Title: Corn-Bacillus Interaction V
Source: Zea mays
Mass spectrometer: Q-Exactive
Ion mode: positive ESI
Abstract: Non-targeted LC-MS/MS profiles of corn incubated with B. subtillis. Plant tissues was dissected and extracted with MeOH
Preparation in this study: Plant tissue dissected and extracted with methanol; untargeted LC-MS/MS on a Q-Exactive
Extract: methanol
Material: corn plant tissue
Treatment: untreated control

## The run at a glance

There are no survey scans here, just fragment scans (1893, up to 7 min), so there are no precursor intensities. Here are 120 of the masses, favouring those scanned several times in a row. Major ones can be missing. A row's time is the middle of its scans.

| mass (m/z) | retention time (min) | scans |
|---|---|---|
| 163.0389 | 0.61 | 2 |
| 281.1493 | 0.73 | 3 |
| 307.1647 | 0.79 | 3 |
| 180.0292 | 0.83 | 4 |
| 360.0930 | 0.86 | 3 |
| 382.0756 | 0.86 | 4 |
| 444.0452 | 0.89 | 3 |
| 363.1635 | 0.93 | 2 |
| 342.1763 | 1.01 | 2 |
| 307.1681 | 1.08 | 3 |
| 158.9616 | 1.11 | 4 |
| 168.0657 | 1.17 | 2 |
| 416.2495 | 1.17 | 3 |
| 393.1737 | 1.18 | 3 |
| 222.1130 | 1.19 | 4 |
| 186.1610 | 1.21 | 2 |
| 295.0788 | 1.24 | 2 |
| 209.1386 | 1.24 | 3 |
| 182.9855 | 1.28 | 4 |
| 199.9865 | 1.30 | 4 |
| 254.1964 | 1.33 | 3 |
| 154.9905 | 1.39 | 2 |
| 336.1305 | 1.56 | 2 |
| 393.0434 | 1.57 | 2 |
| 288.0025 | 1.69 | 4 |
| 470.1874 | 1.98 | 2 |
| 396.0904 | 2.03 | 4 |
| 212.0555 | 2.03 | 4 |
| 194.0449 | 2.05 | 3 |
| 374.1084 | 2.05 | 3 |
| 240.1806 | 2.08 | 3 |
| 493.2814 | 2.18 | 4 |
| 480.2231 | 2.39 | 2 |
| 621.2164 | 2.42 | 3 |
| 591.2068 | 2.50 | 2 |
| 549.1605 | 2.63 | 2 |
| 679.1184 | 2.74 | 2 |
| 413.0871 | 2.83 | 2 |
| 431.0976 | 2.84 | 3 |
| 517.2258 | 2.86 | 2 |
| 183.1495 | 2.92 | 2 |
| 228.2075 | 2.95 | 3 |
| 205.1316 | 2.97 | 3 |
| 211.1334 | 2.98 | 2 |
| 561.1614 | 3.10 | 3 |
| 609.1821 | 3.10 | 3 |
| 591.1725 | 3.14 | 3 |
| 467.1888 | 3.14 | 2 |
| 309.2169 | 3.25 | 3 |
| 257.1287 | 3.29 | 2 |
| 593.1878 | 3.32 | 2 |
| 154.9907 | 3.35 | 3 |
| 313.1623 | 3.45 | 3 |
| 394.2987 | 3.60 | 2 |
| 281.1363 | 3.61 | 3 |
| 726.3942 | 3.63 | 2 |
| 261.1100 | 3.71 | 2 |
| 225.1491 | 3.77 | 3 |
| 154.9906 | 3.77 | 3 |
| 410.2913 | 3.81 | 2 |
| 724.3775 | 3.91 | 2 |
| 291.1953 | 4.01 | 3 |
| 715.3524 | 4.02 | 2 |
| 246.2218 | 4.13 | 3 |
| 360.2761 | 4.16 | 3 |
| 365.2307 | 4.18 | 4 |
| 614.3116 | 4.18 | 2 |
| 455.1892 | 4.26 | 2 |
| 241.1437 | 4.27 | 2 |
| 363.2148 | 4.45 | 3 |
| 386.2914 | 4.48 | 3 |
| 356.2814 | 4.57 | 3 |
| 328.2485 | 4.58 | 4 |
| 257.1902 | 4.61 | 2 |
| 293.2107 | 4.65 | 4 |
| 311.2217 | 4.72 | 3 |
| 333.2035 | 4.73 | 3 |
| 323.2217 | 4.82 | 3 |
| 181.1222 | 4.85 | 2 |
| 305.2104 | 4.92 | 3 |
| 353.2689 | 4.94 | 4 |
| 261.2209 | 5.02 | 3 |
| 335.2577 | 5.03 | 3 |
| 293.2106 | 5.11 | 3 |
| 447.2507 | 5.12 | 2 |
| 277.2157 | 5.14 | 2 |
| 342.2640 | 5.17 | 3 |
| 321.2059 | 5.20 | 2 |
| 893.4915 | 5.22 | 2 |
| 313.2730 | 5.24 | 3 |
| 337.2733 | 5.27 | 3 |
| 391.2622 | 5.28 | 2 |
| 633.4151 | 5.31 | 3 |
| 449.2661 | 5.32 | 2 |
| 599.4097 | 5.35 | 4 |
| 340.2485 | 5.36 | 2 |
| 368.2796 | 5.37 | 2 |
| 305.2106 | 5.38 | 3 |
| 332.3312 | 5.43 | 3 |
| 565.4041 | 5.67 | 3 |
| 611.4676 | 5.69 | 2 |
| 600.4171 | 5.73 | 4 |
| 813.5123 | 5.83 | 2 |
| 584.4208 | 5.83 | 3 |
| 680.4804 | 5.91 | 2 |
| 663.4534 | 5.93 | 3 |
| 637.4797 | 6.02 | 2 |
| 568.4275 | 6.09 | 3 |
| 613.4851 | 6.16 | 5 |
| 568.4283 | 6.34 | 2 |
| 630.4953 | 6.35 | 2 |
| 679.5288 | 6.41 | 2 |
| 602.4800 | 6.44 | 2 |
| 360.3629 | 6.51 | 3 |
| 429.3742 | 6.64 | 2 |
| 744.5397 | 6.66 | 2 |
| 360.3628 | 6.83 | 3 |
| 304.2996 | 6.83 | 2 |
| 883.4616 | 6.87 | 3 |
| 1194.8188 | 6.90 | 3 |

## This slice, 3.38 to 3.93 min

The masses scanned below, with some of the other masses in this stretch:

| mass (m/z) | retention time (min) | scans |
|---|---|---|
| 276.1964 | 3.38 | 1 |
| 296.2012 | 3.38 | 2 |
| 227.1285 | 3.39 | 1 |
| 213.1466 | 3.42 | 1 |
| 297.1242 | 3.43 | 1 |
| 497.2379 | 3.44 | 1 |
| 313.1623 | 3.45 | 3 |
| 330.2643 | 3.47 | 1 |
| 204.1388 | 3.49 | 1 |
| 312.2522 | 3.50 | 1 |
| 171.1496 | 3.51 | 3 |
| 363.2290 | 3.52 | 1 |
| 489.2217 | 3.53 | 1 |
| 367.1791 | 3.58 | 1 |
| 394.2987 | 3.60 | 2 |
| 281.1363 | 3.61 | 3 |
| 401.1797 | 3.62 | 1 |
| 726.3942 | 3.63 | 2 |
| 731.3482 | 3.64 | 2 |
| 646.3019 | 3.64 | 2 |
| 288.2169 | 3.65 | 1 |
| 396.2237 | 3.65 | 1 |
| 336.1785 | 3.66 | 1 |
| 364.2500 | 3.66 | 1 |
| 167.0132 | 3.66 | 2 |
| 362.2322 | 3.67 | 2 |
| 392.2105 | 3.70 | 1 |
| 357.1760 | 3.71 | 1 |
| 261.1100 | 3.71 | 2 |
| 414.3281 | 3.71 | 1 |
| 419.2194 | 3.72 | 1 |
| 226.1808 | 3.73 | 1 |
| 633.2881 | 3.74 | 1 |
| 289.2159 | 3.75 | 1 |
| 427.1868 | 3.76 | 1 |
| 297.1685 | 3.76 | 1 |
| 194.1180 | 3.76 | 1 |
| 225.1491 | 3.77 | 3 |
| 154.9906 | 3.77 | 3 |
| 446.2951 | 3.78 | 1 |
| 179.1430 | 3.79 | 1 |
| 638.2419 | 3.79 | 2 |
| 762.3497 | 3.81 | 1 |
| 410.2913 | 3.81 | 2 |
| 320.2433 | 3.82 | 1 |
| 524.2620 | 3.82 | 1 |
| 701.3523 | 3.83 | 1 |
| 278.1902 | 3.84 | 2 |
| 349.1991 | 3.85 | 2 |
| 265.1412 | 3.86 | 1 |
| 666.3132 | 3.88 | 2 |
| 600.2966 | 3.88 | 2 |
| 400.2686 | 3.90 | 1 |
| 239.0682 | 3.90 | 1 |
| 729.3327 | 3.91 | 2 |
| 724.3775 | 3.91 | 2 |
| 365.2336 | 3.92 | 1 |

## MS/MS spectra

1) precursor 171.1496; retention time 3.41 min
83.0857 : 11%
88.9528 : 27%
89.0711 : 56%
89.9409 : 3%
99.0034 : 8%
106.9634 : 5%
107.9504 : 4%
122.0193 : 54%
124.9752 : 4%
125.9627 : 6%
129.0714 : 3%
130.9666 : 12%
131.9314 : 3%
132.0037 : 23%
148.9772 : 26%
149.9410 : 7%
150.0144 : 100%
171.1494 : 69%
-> Tentative composition C9H19N2O+. This spectrum alone may not be enough to confirm it. Some main peaks are unassigned, so the spectrum may be mixed.

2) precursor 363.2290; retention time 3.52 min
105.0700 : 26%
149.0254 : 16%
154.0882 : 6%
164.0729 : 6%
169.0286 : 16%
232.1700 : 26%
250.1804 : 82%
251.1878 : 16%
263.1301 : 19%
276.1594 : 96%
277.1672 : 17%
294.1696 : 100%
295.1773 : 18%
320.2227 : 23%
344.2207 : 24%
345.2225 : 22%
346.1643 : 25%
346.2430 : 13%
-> Neutral losses: HNCO to 320.2227. By mass alone: 105.0700 C8H9+. Ranked ion formulas (unconfirmed): C20H31N2O4+ 0.12.

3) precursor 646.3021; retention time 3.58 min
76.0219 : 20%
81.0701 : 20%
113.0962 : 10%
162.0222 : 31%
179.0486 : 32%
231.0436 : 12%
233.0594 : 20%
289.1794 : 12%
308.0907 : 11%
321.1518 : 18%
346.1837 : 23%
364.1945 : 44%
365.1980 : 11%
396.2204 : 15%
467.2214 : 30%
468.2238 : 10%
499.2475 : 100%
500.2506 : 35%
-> By mass alone: 113.0962 C7H13O+, 81.0701 C6H9+.

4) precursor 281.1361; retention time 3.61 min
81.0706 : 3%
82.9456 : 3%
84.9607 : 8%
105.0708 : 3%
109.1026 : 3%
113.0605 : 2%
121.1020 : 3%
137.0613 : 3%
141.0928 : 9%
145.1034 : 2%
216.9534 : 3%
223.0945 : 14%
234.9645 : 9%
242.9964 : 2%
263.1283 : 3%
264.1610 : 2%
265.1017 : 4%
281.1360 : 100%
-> Fragment formulas: 223.0945 C10H16NaO4+, 105.0708 C8H9+, 81.0706 C6H9+. Tentative composition C13H22NaO5+.

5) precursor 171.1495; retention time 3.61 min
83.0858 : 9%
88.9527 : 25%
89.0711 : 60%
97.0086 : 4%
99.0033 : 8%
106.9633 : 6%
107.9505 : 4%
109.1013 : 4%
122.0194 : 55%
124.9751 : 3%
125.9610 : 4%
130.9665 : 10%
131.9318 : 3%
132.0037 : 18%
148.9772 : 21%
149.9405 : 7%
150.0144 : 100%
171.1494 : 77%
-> Tentative composition C9H19N2O+. This spectrum alone may not be enough to confirm it. Some main peaks are unassigned, so the spectrum may be mixed.

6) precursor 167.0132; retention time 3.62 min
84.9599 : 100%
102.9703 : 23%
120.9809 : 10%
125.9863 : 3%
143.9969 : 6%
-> Reads as inorganic or metal-containing ion.

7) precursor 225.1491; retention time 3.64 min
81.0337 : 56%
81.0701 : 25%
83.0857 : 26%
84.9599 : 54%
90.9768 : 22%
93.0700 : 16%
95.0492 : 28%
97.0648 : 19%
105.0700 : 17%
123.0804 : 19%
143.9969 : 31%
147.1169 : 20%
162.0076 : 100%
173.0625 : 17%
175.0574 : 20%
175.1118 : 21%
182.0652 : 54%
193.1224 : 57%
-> Neutral losses: CH4O to 193.1224. Peaks explained: 193.1224 C12H17O2+, 95.0492 C6H7O+, 83.0857 C6H11+, 81.0337 C5H5O+. Ion C13H21O3+, likely [M+H]+ of C13H20O3; structure open.
Ranked candidates for C13H20O3 [M+H]+:
methyl 8-(furan-2-yl)octanoate, COC(=O)CCCCCCCc1ccco1 (38%)
other (62%)

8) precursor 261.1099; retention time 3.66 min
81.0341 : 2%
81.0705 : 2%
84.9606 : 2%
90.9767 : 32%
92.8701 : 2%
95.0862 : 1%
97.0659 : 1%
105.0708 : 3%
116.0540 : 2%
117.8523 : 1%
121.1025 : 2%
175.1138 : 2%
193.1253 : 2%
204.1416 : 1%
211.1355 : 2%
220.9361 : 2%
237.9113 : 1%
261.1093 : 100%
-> The ion is C13H18NaO4+. Another ion of the same compound would help confirm this.

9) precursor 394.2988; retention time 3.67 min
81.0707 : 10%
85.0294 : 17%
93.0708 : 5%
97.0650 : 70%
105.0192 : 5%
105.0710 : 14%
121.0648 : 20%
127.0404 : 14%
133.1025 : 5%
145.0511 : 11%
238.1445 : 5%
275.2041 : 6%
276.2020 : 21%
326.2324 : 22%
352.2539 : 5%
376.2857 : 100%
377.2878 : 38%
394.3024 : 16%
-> By mass alone: 121.0648 C8H9O+, 97.0650 C6H9O+, 93.0708 C7H9+, 81.0707 C6H9+.

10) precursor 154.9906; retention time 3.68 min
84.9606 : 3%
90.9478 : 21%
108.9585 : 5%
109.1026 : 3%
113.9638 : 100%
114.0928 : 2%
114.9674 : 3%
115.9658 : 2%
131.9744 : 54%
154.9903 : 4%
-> Reads as inorganic or metal-containing ion.

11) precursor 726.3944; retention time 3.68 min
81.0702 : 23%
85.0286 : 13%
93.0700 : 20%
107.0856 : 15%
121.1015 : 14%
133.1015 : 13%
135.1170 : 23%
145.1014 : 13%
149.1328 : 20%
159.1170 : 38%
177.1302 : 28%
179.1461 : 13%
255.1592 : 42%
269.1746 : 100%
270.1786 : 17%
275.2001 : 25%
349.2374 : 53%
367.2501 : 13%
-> Assigned ions: 349.2374 C21H33O4+, 275.2001 C18H27O2+, 269.1746 C15H25O4+, 255.1592 C14H23O4+, 159.1170 C12H15+, 135.1170 C10H15+. Tentative composition C33H60NO16+.

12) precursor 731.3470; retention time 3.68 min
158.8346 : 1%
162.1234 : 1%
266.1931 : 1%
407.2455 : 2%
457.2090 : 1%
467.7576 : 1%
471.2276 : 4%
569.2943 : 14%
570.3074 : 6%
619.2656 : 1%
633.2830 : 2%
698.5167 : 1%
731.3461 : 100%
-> Neutral losses: C6H10O5 to 569.2943. Tentative composition C33H56NaO16+. Another ion of the same compound would help confirm this.

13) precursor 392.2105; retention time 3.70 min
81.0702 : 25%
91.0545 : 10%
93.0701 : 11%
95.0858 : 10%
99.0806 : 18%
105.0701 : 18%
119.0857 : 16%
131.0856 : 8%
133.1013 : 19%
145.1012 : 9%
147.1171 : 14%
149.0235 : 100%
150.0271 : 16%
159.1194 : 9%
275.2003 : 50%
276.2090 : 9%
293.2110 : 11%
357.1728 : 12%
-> Neutral losses: H2O + NH3 to 357.1728. By mass alone: 133.1013 C10H13+, 119.0857 C9H11+, 105.0701 C8H9+, 99.0806 C6H11O+, 81.0702 C6H9+. Ranked ion formulas (unconfirmed): C20H31N3O3P+ 0.13.

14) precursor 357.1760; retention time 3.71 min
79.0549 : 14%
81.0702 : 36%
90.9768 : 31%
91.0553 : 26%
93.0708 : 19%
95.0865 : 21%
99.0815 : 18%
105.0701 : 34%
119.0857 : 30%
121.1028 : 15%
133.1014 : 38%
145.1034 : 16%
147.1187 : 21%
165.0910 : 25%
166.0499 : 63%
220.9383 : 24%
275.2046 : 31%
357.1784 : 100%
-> By mass alone: 133.1014 C10H13+, 119.0857 C9H11+, 105.0701 C8H9+, 81.0702 C6H9+, 79.0549 C6H7+.

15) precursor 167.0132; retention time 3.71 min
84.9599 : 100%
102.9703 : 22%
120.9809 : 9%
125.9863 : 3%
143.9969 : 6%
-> Reads as inorganic or metal-containing ion.

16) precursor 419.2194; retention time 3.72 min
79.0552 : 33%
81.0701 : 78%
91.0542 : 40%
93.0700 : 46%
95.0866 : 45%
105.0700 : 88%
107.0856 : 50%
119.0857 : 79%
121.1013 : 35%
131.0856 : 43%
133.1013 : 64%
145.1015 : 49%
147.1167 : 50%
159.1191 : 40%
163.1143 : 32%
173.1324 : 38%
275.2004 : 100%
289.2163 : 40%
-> By mass alone: 133.1013 C10H13+, 119.0857 C9H11+, 107.0856 C8H11+, 105.0700 C8H9+, 81.0701 C6H9+.

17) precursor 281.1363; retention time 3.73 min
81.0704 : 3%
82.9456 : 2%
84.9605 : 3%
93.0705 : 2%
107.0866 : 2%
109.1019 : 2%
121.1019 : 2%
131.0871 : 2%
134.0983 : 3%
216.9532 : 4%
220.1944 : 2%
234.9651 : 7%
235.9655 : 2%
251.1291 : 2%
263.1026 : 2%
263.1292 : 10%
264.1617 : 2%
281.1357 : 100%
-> Tentative composition C13H22NaO5+. A better scan would help confirm this.

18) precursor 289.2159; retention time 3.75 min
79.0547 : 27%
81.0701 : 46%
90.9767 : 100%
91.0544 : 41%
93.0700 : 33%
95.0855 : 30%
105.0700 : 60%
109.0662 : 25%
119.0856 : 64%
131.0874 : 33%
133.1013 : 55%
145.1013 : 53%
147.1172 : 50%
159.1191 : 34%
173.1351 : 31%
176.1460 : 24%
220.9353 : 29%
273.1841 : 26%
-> By mass alone: 147.1172 C11H15+, 145.1013 C11H13+, 133.1013 C10H13+, 119.0856 C9H11+, 105.0700 C8H9+.

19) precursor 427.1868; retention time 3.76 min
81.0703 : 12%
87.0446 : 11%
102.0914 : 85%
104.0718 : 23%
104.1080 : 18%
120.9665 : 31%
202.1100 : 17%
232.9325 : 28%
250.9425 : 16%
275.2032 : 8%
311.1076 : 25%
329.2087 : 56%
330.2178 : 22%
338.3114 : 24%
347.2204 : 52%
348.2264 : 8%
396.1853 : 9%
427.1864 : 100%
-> Neutral losses: HPO3 to 347.2204, H3PO4 to 329.2087. By mass alone: 102.0914 C5H12NO+, 87.0446 C4H7O2+, 81.0703 C6H9+.

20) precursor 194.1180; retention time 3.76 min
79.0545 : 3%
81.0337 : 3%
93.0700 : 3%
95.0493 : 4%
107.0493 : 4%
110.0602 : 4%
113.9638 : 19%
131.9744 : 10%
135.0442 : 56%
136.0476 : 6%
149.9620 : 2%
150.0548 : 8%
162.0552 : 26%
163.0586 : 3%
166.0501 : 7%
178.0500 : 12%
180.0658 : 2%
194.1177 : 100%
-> Neutral losses: C3H9N to 135.0442. Fragments: 150.0548 C8H8NO2+, 135.0442 C8H7O2+, 110.0602 C6H8NO+, 107.0493 C7H7O+. Ion C11H16NO2+, likely [M+H]+ of C11H15NO2; structure open.

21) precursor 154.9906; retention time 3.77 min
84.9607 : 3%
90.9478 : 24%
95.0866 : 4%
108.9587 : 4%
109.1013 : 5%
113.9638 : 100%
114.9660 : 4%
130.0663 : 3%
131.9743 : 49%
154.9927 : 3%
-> Reads as inorganic or metal-containing ion.

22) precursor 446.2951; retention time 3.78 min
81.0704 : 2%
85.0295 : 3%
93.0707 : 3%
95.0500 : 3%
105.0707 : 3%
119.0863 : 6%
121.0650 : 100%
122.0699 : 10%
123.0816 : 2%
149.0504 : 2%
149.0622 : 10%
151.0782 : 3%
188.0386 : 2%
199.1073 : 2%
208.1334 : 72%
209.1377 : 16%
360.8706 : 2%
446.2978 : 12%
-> By mass alone: 121.0650 C8H9O+, 119.0863 C9H11+. Ranked ion formulas (unconfirmed): C23H44NO5S+ 0.08.

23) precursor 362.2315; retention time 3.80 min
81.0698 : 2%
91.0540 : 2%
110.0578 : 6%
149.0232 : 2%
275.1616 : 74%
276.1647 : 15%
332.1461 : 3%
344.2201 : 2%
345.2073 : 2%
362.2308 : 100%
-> Tentative composition C21H32NO4+. A better scan would help confirm this.

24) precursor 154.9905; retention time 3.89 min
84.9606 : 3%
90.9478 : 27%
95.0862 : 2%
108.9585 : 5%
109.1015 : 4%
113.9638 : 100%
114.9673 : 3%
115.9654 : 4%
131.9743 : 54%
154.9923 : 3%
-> Reads as inorganic or metal-containing ion.

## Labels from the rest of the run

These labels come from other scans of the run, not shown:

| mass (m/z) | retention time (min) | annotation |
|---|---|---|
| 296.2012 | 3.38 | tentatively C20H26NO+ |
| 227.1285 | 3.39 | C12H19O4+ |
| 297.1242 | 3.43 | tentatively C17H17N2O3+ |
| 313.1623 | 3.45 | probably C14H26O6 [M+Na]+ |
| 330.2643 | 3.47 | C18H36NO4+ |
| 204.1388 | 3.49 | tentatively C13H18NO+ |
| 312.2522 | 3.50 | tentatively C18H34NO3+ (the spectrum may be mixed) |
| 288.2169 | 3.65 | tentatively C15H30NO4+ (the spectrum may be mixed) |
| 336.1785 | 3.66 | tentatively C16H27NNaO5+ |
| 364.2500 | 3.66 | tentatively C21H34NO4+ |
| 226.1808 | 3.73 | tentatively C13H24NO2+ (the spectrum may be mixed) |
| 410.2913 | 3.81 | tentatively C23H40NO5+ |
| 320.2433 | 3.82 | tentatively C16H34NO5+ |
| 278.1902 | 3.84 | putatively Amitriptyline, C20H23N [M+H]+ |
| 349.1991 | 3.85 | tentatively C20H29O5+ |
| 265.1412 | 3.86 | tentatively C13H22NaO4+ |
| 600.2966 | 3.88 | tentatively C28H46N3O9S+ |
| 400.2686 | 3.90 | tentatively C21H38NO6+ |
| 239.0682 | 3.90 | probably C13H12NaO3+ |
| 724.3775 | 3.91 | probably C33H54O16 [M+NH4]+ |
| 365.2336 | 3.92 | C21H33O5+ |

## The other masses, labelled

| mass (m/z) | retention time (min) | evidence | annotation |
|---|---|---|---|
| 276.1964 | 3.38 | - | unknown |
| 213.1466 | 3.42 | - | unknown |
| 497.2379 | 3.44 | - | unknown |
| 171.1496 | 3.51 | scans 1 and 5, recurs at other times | tentatively C9H19N2O+ (the spectrum may be mixed) (perhaps background, or a peak's tail) |
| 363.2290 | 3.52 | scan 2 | unknown |
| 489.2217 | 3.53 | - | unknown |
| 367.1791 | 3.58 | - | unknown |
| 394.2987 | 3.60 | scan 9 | unknown |
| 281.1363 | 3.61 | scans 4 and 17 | tentatively C13H22NaO5+ |
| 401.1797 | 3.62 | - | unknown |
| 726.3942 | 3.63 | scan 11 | tentatively C33H60NO16+ |
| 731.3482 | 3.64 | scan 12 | tentatively C33H56NaO16+ |
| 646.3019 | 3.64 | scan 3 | unknown |
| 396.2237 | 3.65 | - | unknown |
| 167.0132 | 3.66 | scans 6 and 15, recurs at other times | probably an inorganic or metal-containing ion (perhaps background, or a peak's tail) |
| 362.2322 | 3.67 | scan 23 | tentatively C21H32NO4+ |
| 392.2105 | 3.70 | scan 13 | unknown |
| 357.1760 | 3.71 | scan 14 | unknown |
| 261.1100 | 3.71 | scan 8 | probably C13H18NaO4+ |
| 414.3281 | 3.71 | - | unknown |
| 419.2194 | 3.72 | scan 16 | unknown |
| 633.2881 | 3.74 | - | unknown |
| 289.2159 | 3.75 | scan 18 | unknown |
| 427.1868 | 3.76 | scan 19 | unknown |
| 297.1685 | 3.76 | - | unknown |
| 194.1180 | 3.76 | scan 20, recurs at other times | probably C11H15NO2 [M+H]+ (perhaps background, or a peak's tail) |
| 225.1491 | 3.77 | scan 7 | probably C13H20O3 [M+H]+ |
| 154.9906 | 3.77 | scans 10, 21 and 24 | probably an inorganic or metal-containing ion |
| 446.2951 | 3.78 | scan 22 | unknown |
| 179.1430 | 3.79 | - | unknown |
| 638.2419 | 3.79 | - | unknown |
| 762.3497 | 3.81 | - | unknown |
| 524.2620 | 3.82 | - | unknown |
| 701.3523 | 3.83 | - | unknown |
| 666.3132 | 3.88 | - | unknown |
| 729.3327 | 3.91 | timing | probably [M+Na]+ of the molecule that gives 724.3775 (C33H54O16) |

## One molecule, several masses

- At 3.91 min, 2 masses probably come from one molecule, C33H54O16: 724.3775 [M+NH4]+ and 729.3327 [M+Na]+.